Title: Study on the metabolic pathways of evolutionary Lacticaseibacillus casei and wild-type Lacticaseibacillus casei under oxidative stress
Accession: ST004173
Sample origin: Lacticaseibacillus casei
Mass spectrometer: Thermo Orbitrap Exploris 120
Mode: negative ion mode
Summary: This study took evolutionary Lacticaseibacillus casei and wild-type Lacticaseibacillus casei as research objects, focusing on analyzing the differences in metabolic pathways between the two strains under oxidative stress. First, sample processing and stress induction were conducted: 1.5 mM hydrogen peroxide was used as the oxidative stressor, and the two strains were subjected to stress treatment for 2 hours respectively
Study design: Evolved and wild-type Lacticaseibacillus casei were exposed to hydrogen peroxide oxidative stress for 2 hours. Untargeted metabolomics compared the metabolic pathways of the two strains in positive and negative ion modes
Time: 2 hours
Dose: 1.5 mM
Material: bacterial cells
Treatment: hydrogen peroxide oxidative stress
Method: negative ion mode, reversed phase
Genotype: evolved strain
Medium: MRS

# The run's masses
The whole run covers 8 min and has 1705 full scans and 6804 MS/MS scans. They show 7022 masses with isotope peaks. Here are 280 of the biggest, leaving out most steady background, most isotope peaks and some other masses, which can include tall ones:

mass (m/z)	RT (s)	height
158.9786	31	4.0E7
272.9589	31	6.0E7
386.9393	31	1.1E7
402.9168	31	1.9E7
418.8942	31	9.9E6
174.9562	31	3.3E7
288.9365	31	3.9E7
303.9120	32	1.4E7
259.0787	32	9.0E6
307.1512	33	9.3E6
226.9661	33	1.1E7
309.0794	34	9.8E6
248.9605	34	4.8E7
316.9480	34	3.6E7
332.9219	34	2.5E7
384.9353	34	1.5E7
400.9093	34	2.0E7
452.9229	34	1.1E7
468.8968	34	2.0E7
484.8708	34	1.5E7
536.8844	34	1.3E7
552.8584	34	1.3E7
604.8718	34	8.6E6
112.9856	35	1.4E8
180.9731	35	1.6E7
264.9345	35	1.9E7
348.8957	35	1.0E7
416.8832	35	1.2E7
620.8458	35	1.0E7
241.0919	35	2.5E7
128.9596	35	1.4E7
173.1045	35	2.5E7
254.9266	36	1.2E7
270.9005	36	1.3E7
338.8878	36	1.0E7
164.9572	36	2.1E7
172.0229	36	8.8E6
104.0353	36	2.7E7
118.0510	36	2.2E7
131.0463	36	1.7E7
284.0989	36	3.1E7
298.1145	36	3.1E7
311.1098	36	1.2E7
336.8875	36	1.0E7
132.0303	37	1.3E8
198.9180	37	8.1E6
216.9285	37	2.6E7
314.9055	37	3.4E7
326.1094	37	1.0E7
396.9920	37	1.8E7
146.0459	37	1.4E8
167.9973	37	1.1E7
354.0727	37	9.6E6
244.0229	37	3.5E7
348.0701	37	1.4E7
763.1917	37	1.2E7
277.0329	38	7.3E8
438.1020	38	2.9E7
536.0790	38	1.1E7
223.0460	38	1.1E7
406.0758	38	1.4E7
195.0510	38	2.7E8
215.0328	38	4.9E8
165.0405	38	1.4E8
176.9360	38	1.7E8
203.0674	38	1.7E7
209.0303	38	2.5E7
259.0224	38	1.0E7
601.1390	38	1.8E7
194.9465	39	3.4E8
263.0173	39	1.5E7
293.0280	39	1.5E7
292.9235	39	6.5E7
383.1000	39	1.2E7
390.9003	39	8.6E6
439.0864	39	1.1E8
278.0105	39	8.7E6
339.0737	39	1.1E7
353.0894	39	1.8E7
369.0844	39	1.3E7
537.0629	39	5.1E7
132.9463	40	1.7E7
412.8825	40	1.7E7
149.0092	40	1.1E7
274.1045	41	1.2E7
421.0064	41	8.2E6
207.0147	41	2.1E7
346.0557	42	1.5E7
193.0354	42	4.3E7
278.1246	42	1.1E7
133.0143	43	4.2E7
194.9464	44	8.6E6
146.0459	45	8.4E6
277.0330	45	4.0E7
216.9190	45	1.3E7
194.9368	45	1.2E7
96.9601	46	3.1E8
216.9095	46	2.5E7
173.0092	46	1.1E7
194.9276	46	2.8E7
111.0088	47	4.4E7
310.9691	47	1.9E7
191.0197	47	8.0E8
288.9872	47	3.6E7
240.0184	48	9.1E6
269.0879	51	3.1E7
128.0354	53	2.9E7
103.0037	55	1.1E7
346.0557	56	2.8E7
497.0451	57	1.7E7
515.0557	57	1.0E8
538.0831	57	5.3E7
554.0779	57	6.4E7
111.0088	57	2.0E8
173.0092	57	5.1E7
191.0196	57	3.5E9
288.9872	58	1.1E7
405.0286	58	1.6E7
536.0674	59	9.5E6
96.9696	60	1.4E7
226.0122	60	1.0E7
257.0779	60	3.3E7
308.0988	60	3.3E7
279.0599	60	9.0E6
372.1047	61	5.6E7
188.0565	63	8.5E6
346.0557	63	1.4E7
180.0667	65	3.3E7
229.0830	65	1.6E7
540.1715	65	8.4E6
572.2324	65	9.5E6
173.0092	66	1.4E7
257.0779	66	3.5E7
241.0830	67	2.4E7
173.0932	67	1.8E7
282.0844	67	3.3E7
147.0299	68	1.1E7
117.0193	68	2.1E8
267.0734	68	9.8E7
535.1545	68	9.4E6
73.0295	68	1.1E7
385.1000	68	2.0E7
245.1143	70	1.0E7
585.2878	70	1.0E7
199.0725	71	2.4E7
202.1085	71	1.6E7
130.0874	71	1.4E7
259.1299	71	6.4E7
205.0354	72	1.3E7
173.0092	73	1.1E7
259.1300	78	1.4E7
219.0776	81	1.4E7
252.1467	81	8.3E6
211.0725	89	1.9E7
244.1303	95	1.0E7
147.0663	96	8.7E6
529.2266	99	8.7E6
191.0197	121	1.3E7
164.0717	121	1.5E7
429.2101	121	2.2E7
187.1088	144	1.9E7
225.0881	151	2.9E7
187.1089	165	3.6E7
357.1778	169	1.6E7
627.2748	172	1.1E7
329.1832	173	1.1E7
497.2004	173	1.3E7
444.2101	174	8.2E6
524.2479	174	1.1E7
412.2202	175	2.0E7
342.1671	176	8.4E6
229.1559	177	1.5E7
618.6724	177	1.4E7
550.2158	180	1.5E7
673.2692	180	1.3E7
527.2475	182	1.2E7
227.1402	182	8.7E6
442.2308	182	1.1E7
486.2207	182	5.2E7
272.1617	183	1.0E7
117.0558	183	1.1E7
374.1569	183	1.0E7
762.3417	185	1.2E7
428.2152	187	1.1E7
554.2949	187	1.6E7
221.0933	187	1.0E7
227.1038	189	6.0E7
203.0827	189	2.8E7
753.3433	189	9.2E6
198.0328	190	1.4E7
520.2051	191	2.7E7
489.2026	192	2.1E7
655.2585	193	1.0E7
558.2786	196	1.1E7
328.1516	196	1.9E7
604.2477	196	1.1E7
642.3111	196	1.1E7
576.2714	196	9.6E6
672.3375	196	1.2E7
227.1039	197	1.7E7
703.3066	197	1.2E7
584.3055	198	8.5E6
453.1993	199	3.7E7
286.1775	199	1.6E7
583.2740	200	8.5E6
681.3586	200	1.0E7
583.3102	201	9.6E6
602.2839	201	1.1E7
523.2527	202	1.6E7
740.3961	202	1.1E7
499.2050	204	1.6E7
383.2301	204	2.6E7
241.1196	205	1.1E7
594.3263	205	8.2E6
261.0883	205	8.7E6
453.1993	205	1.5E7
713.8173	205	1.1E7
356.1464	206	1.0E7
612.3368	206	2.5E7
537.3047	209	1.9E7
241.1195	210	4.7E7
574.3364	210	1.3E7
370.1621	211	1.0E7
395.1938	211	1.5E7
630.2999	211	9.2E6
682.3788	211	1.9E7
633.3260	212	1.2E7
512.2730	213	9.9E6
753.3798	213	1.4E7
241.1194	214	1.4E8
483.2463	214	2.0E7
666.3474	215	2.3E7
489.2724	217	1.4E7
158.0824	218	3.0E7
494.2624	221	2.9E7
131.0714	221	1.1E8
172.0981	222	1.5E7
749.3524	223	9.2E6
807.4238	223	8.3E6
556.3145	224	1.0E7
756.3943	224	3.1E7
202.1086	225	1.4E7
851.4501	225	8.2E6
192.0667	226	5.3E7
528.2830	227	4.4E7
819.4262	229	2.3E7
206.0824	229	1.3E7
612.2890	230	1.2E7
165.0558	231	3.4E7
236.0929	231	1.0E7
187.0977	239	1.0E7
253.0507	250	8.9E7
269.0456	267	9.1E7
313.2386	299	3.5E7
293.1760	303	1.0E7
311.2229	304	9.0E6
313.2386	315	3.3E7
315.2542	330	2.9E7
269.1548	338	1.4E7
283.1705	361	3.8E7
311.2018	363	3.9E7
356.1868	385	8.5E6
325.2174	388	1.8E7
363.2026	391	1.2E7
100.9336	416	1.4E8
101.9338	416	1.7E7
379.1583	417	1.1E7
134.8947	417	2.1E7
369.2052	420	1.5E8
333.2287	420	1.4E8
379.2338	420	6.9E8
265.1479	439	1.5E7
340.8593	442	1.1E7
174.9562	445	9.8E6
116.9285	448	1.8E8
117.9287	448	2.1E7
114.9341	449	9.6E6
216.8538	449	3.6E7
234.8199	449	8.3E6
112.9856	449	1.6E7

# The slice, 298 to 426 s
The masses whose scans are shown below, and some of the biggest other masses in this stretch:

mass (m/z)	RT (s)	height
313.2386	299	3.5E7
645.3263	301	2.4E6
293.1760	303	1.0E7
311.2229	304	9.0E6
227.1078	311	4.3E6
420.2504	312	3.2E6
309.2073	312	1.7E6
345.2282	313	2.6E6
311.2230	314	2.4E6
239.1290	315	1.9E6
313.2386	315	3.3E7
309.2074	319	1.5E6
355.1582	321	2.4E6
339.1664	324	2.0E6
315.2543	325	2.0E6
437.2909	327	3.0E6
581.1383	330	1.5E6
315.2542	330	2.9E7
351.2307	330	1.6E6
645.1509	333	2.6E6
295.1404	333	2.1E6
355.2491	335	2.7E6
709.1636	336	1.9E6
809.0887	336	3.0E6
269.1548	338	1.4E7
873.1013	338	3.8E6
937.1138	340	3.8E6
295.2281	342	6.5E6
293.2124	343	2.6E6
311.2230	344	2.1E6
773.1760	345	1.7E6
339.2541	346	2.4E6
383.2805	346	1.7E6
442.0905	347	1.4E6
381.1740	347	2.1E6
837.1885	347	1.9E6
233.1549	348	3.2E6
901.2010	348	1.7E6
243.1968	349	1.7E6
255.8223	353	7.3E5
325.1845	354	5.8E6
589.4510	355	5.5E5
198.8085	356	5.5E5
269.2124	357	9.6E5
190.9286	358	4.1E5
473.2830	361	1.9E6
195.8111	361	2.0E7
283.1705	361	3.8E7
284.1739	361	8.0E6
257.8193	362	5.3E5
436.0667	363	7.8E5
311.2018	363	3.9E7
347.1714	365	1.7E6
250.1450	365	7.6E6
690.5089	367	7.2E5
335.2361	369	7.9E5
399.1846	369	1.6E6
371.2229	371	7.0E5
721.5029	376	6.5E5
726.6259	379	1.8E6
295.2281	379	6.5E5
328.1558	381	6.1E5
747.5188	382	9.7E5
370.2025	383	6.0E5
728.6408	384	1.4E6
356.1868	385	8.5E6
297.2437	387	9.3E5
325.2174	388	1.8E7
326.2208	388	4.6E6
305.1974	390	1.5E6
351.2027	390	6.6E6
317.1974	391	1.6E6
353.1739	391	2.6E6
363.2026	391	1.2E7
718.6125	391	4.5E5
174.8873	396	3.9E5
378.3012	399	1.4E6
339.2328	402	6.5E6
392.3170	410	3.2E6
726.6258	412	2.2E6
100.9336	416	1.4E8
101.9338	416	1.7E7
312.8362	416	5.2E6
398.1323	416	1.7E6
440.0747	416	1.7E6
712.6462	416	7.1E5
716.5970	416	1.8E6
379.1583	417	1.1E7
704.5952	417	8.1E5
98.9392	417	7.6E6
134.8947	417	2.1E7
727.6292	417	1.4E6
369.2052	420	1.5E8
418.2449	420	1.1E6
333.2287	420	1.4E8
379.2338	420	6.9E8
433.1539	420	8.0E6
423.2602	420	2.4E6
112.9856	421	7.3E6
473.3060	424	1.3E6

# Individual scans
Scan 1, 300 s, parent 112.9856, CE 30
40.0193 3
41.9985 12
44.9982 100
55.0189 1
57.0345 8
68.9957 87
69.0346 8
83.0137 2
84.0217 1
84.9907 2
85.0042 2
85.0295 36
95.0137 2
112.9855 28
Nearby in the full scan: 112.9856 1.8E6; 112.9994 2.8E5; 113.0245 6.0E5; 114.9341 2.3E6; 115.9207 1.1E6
Ion formula C2F3O2-; adduct and structure open.

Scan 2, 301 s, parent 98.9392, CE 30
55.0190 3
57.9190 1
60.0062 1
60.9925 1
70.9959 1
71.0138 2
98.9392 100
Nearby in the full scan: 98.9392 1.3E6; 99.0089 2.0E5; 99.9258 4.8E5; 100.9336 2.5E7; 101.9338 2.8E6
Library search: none. No formula scored well.

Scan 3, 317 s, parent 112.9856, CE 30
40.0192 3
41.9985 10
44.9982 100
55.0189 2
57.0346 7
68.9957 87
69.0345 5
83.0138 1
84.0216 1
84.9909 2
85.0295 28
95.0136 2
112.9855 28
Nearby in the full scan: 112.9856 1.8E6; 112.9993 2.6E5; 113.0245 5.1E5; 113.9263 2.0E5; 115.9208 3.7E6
Ion formula C2F3O2-; adduct and structure open.

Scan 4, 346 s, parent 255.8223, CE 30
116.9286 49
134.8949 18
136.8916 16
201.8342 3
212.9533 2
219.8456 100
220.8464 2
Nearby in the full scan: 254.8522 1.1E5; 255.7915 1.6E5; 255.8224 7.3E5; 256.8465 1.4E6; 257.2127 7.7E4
Reads as inorganic or metal-containing ion.

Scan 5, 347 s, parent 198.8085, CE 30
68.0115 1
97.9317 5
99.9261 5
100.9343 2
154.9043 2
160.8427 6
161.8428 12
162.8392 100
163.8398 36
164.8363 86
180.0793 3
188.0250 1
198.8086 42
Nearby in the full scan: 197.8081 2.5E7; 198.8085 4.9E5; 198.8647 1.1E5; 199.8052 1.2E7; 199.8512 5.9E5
Reads as inorganic or metal-containing ion.

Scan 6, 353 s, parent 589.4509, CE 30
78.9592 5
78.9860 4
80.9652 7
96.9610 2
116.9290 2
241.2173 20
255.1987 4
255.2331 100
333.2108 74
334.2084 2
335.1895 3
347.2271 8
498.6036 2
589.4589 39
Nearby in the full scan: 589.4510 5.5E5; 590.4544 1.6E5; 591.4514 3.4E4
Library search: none. Candidate ion formulas, none certain: C33H65O6S- 0.42; C35H62N2O3P- 0.24.

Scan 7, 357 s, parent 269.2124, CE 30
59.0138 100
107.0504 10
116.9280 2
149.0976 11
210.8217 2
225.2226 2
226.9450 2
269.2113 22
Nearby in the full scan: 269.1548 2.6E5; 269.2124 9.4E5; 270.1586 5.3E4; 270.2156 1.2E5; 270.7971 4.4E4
C16H29O3-; most likely C16H30O3 as [M-H]-. No structure assigned.
Assigned peaks: 59.0138 C2H3O2-; 107.0504 C7H7O-; 269.2113 C16H29O3- precursor

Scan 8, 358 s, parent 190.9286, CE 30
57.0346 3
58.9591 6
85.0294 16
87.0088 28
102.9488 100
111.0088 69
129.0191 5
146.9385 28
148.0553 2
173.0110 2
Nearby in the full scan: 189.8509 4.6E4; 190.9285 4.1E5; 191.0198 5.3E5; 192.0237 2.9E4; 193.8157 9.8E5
Reads as inorganic or metal-containing ion. The spectrum may be mixed.

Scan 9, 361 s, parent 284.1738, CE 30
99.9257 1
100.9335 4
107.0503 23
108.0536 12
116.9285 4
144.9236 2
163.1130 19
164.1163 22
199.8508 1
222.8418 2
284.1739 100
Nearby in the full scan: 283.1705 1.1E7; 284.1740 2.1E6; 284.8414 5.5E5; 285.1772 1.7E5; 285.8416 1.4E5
C19H23O2-; most likely C19H24O2 as [M-H]-. No structure assigned. Class: Benzene and substituted derivatives. What was isolated is the M+1 isotope of that ion.

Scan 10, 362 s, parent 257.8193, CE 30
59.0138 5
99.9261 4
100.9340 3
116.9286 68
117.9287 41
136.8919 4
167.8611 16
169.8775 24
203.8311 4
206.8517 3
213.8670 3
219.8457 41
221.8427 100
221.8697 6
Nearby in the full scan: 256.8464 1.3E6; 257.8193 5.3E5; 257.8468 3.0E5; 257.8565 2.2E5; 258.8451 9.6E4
Reads as inorganic or metal-containing ion.

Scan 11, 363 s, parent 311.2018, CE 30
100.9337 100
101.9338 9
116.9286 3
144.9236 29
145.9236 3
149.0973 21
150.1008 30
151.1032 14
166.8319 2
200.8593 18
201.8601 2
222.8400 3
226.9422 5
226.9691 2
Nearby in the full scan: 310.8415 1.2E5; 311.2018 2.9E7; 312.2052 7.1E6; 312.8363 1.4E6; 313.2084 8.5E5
Ion formula C21H27O2-; adduct and structure open. A better scan would help confirm this. Some main peaks are unassigned, so the spectrum may be mixed.

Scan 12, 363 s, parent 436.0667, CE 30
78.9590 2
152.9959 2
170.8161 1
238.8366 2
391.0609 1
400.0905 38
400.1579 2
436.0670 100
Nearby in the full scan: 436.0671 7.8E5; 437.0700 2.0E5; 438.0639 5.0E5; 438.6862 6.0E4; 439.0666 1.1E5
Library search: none. No formula scored well. Mass differences fit HCl to 400.0905.

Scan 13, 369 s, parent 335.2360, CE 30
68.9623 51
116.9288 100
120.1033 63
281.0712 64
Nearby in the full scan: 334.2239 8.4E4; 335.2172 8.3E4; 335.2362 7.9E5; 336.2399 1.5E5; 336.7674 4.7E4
Tentative composition C18H36ClO3-. A better scan would help confirm this. Some main peaks are unassigned, so the spectrum may be mixed.

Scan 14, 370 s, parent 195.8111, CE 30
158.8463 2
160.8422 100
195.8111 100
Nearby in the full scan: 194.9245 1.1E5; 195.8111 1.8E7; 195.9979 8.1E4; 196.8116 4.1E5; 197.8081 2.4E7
Reads as inorganic or metal-containing ion.

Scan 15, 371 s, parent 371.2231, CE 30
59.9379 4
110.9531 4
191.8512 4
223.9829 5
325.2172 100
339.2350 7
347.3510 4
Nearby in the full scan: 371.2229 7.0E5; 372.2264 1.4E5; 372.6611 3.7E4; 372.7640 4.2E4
Ion formula C23H31O4-; adduct and structure open.
Assigned peaks: 325.2172 C22H29O2- loss of CH2O2

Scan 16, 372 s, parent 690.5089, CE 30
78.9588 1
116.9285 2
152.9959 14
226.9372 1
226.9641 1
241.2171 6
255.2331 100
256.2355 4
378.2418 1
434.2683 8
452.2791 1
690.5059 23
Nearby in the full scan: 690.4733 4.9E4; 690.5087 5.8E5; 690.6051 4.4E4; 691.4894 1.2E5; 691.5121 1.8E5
Ion formula C37H73NO8P-; adduct and structure open. Class: Glycerophospholipids.
Assigned peaks: 152.9959 C3H6O5P-; 241.2171 C15H29O2-; 255.2331 C16H31O2-; 434.2683 C21H41NO6P-; 690.5059 C37H73NO8P- precursor

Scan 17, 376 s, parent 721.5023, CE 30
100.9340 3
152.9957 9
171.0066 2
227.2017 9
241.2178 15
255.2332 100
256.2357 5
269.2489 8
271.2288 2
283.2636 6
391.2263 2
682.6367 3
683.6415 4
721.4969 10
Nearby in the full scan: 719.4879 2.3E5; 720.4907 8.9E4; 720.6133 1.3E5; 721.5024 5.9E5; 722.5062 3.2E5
The fragments point to phosphatidylglycerol (or its isomer BMP): PG 16:0_16:0, C38H75O10P, [M-H]-.
Assigned peaks: 152.9957 C3H6O5P-; 227.2017 C14H27O2-; 241.2178 C15H29O2-; 255.2332 C16H31O2-; 269.2489 C17H33O2-; 283.2636 C18H35O2-; 721.4969 C38H74O10P- precursor

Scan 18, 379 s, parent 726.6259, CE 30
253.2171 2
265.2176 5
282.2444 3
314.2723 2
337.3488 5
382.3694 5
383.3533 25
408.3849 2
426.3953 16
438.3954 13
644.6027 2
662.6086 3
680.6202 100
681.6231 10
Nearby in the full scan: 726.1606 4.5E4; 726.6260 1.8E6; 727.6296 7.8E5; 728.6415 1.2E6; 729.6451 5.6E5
Ion formula C43H84NO7-; adduct and structure open.
Assigned peaks: 265.2176 C17H29O2-; 382.3694 C24H48NO2-; 383.3533 C24H47O3-; 426.3953 C26H52NO3-; 438.3954 C27H52NO3-; 680.6202 C42H82NO5- loss of CH2O2

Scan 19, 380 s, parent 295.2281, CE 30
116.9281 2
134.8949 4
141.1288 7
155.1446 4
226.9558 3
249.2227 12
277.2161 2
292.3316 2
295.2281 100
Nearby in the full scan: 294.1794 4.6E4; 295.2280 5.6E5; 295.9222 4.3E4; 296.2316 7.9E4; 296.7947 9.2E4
Ion formula C18H31O3-; adduct and structure open.
Assigned peaks: 141.1288 C9H17O-; 155.1446 C10H19O-; 249.2227 C17H29O- loss of CH2O2; 295.2281 C18H31O3- precursor

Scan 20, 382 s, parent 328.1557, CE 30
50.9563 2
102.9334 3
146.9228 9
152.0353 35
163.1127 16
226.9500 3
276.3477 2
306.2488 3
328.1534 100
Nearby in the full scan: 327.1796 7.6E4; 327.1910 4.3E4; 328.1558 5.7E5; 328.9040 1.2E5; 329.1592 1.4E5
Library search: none. Candidate ion formulas, none certain: C19H22NO4- 0.89. Top candidate: [M-H]- of C19H23NO4. Under C19H22NO4-: fragments: 163.1127 C11H15O-, 152.0353 C7H6NO3-.

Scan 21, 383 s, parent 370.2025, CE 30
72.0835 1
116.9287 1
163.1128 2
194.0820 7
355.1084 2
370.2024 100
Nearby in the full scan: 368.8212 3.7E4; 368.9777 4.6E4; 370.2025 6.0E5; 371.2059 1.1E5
Tentative composition C22H28NO4-.
Assigned peaks: 163.1128 C11H15O-; 194.0820 C10H12NO3-; 370.2024 C22H28NO4- precursor

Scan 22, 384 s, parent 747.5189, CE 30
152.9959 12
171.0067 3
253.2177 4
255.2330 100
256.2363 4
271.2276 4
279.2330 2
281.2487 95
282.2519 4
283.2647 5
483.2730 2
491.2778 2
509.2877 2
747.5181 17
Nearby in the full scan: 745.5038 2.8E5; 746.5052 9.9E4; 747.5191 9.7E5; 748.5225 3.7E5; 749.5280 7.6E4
phosphatidylglycerol (or its isomer BMP); PG 16:0_18:1; C40H77O10P; [M-H]-.
Assigned peaks: 152.9959 C3H6O5P-; 255.2330 C16H31O2-; 271.2276 C16H31O3-; 281.2487 C18H33O2-; 283.2647 C18H35O2-; 747.5181 C40H76O10P- precursor

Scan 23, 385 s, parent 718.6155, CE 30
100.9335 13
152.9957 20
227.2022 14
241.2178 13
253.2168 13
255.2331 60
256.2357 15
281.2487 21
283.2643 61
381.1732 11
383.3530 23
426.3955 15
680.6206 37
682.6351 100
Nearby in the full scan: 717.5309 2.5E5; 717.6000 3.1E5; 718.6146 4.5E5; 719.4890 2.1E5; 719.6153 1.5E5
C42H85ClNO5-; most likely C42H85NO5 as [M+Cl]-. No structure assigned.
Assigned peaks: 152.9957 C4H6ClO4-; 227.2022 C14H27O2-; 241.2178 C15H29O2-; 253.2168 C16H29O2-; 255.2331 C16H31O2-; 281.2487 C18H33O2-; 283.2643 C18H35O2-; 383.3530 C24H47O3-; 426.3955 C26H52NO3-; 682.6351 C42H84NO5- loss of HCl

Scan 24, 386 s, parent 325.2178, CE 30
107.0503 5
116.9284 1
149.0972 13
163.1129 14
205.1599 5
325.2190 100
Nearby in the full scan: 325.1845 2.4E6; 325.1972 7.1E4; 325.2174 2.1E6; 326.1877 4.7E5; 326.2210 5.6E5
C22H29O2-; most likely C22H30O2 as [M-H]-. No structure assigned.
Assigned peaks: 107.0503 C7H7O-; 149.0972 C10H13O-; 163.1129 C11H15O-; 205.1599 C14H21O-; 325.2190 C22H29O2- precursor
Structure candidates for C22H30O2 [M-H]-, most likely first: Cc1cc(Cc2cc(C)cc(C(C)(C)C)c2O)c(O)c(C(C)C)c1, p=15%; 2,4-ditert-butyl-6-[(2-hydroxy-5-methylphenyl)methyl]phenol, Cc1ccc(O)c(Cc2cc(C(C)(C)C)cc(C(C)(C)C)c2O)c1, p=6%; 2,6-ditert-butyl-4-[(2-hydroxy-5-methylphenyl)methyl]phenol, Cc1ccc(O)c(Cc2cc(C(C)(C)C)c(O)c(C(C)(C)C)c2)c1, p=3%; other, p=76%

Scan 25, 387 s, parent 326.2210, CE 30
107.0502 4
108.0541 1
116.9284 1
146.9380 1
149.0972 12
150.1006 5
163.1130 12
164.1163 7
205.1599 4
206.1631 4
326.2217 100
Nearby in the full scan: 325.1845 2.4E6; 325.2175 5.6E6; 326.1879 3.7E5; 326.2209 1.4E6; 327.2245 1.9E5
Ion formula C22H29O2-; adduct and structure open. What was isolated is the M+1 isotope of that ion.

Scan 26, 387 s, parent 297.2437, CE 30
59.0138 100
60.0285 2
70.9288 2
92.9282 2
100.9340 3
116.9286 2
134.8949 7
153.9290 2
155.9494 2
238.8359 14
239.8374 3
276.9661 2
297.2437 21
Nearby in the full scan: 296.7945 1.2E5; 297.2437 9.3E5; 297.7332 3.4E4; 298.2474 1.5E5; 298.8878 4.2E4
Ion formula C18H33O3-; adduct and structure open. Class: Fatty Acyls.
Assigned peaks: 59.0138 C2H3O2-; 297.2437 C18H33O3- precursor

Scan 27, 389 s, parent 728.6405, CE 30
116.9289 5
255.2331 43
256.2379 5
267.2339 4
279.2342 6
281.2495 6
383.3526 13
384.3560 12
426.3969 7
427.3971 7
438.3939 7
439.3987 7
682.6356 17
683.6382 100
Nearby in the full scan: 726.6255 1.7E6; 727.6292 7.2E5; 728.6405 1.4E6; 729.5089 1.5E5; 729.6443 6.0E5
Ion formula C43H86NO7-; adduct and structure open.

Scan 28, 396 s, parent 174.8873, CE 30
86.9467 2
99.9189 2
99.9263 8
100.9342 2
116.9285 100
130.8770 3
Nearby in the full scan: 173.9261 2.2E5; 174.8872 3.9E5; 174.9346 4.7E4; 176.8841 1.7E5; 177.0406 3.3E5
Reads as inorganic or metal-containing ion.

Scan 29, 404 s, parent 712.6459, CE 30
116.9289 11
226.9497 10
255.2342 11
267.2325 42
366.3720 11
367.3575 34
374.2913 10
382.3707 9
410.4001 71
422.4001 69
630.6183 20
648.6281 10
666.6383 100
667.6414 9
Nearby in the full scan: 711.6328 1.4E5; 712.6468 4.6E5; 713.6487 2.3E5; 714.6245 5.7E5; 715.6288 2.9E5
Ion formula C43H86NO6-; adduct and structure open.
Assigned peaks: 267.2325 C17H31O2-; 367.3575 C24H47O2-; 374.2913 C20H40NO5-; 410.4001 C26H52NO2-; 422.4001 C27H52NO2-; 630.6183 C42H80NO2-

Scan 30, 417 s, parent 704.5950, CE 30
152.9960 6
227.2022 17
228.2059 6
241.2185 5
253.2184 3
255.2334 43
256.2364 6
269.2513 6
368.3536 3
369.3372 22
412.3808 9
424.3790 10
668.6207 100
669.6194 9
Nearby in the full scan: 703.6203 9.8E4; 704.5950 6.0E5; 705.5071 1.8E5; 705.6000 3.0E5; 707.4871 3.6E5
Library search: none. Candidate ion formulas, none certain: C41H83ClNO5- 0.10.

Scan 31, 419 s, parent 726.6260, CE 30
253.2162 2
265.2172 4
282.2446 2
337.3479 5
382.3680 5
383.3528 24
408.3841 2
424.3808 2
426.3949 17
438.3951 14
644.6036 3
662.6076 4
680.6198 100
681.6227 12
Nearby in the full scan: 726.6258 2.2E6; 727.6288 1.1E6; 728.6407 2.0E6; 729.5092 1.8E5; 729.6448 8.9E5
Ion formula C43H84NO7-; adduct and structure open.
Assigned peaks: 265.2172 C17H29O2-; 337.3479 C23H45O-; 382.3680 C24H48NO2-; 383.3528 C24H47O3-; 426.3949 C26H52NO3-; 438.3951 C27H52NO3-; 680.6198 C42H82NO5- loss of CH2O2

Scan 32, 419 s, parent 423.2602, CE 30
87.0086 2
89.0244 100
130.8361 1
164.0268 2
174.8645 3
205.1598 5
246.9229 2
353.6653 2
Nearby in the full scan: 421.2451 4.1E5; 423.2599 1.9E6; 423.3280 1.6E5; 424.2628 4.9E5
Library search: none. Candidate ion formulas, none certain: C20H39O9- 0.88. Under C20H39O9-: peaks explained: 205.1598 C14H21O-, 89.0244 C3H5O3-.

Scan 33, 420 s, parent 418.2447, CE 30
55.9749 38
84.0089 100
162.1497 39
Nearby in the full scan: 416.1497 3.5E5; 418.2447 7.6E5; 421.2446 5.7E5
Tentative composition C20H36NO8-.
Assigned peaks: 84.0089 C3H2NO2-; 162.1497 C8H20NO2-

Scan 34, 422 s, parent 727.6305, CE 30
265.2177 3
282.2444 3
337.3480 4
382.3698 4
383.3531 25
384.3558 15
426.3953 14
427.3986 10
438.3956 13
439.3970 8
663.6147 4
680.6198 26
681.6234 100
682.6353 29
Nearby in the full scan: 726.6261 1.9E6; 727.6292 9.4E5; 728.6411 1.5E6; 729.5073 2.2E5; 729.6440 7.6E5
Tentative composition C43H84NO7-. What was isolated is the M+1 isotope of that ion.

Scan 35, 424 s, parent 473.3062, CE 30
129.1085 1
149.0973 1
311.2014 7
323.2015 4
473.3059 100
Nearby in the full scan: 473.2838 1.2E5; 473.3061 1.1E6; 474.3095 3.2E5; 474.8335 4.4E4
Ion formula C32H41O3-; adduct and structure open.
Assigned peaks: 149.0973 C10H13O-; 311.2014 C21H27O2-; 323.2015 C22H27O2-; 473.3059 C32H41O3- precursor

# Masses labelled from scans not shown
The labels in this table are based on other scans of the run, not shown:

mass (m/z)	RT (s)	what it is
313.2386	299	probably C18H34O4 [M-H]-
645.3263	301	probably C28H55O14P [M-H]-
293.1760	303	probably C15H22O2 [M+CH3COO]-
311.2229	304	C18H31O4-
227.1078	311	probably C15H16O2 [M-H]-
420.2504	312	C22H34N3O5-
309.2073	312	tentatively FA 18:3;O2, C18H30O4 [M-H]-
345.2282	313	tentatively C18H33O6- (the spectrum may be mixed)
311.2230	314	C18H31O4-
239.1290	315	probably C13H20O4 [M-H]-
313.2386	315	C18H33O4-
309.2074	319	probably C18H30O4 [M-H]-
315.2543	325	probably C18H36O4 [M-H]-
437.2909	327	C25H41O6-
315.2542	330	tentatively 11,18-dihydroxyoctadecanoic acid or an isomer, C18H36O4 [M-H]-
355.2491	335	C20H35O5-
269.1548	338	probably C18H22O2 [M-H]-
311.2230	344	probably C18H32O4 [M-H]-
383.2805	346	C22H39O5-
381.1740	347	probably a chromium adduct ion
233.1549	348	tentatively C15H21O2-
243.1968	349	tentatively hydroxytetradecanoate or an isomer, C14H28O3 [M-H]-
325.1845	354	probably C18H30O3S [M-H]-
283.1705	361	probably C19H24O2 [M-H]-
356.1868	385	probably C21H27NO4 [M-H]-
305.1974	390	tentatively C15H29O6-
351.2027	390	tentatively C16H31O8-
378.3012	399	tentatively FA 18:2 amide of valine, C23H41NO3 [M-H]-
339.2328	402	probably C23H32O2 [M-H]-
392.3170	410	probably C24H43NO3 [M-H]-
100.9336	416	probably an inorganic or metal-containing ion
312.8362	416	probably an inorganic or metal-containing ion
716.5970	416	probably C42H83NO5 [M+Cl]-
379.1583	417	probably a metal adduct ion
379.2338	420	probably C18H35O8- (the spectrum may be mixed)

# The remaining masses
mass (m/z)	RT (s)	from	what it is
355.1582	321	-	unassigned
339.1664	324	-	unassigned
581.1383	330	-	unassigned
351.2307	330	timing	probably [M+Cl]- of the molecule that gives 315.2542 (tentatively 11,18-dihydroxyoctadecanoic acid or an isomer)
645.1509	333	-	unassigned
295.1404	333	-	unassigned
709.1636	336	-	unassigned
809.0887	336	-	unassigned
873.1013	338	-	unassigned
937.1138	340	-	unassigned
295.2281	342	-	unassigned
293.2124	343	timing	probably [M-H-H2O]- of the molecule that gives 311.2230 (C18H32O4)
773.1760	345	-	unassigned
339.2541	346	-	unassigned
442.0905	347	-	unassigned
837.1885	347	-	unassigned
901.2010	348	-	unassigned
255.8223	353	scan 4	probably an inorganic or metal-containing ion
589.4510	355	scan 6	unassigned
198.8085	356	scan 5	probably an inorganic or metal-containing ion
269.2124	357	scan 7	probably C16H30O3 [M-H]-
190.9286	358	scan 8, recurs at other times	probably an inorganic or metal-containing ion (perhaps background, or a peak's tail)
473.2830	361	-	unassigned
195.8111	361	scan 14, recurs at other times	probably an inorganic or metal-containing ion (perhaps background, or a peak's tail)
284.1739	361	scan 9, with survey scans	probably an isotope peak of 283.1705
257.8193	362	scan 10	probably an inorganic or metal-containing ion
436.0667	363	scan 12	unassigned
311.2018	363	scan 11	probably C21H27O2- (the spectrum may be mixed)
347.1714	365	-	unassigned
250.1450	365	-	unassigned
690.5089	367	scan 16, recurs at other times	C37H73NO8P- (perhaps background, or a peak's tail)
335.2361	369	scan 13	tentatively C18H36ClO3- (the spectrum may be mixed)
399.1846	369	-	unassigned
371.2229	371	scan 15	C23H31O4-
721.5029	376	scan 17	PG 16:0_16:0 or its isomer BMP, C38H75O10P [M-H]-
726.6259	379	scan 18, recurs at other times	C43H84NO7- (perhaps background, or a peak's tail)
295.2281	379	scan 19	C18H31O3-
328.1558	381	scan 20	unassigned
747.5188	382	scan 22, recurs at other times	PG 16:0_18:1 or its isomer BMP, C40H77O10P [M-H]- (perhaps background, or a peak's tail)
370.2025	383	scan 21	tentatively C22H28NO4-
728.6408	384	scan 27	probably C43H86NO7-
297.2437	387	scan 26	C18H33O3-
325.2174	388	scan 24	probably C22H30O2 [M-H]-
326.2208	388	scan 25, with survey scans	probably an isotope peak of 325.2174
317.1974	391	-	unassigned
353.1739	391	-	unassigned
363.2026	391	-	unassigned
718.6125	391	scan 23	probably C42H85NO5 [M+Cl]-
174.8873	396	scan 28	probably an inorganic or metal-containing ion
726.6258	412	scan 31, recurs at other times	C43H84NO7- (perhaps background, or a peak's tail)
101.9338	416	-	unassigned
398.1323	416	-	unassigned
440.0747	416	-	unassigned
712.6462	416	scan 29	C43H86NO6-
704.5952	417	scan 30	unassigned
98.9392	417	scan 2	unassigned
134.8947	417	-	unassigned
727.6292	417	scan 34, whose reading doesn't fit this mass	unassigned
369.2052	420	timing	probably [M+Cl]- of the molecule that gives 379.2338 (C17H34O6)
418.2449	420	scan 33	tentatively C20H36NO8-
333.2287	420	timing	probably [M-H]- of the molecule that gives 379.2338 (C17H34O6)
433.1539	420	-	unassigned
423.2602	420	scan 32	unassigned
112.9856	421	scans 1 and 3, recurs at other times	probably C2F3O2- (perhaps background, or a peak's tail)
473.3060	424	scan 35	C32H41O3-

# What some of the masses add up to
- At 330 s, 2 masses probably come from one molecule, tentatively 11,18-dihydroxyoctadecanoic acid or an isomer (C18H36O4): 315.2542 [M-H]- and 351.2307 [M+Cl]-.
- At 344 s, 2 masses probably come from one molecule, C18H32O4: 311.2230 [M-H]- and 293.2124 [M-H-H2O]-.
- At 420 s, 3 masses probably come from one molecule, C17H34O6: 379.2338 [M+HCOO]-, 333.2287 [M-H]- and 369.2052 [M+Cl]-.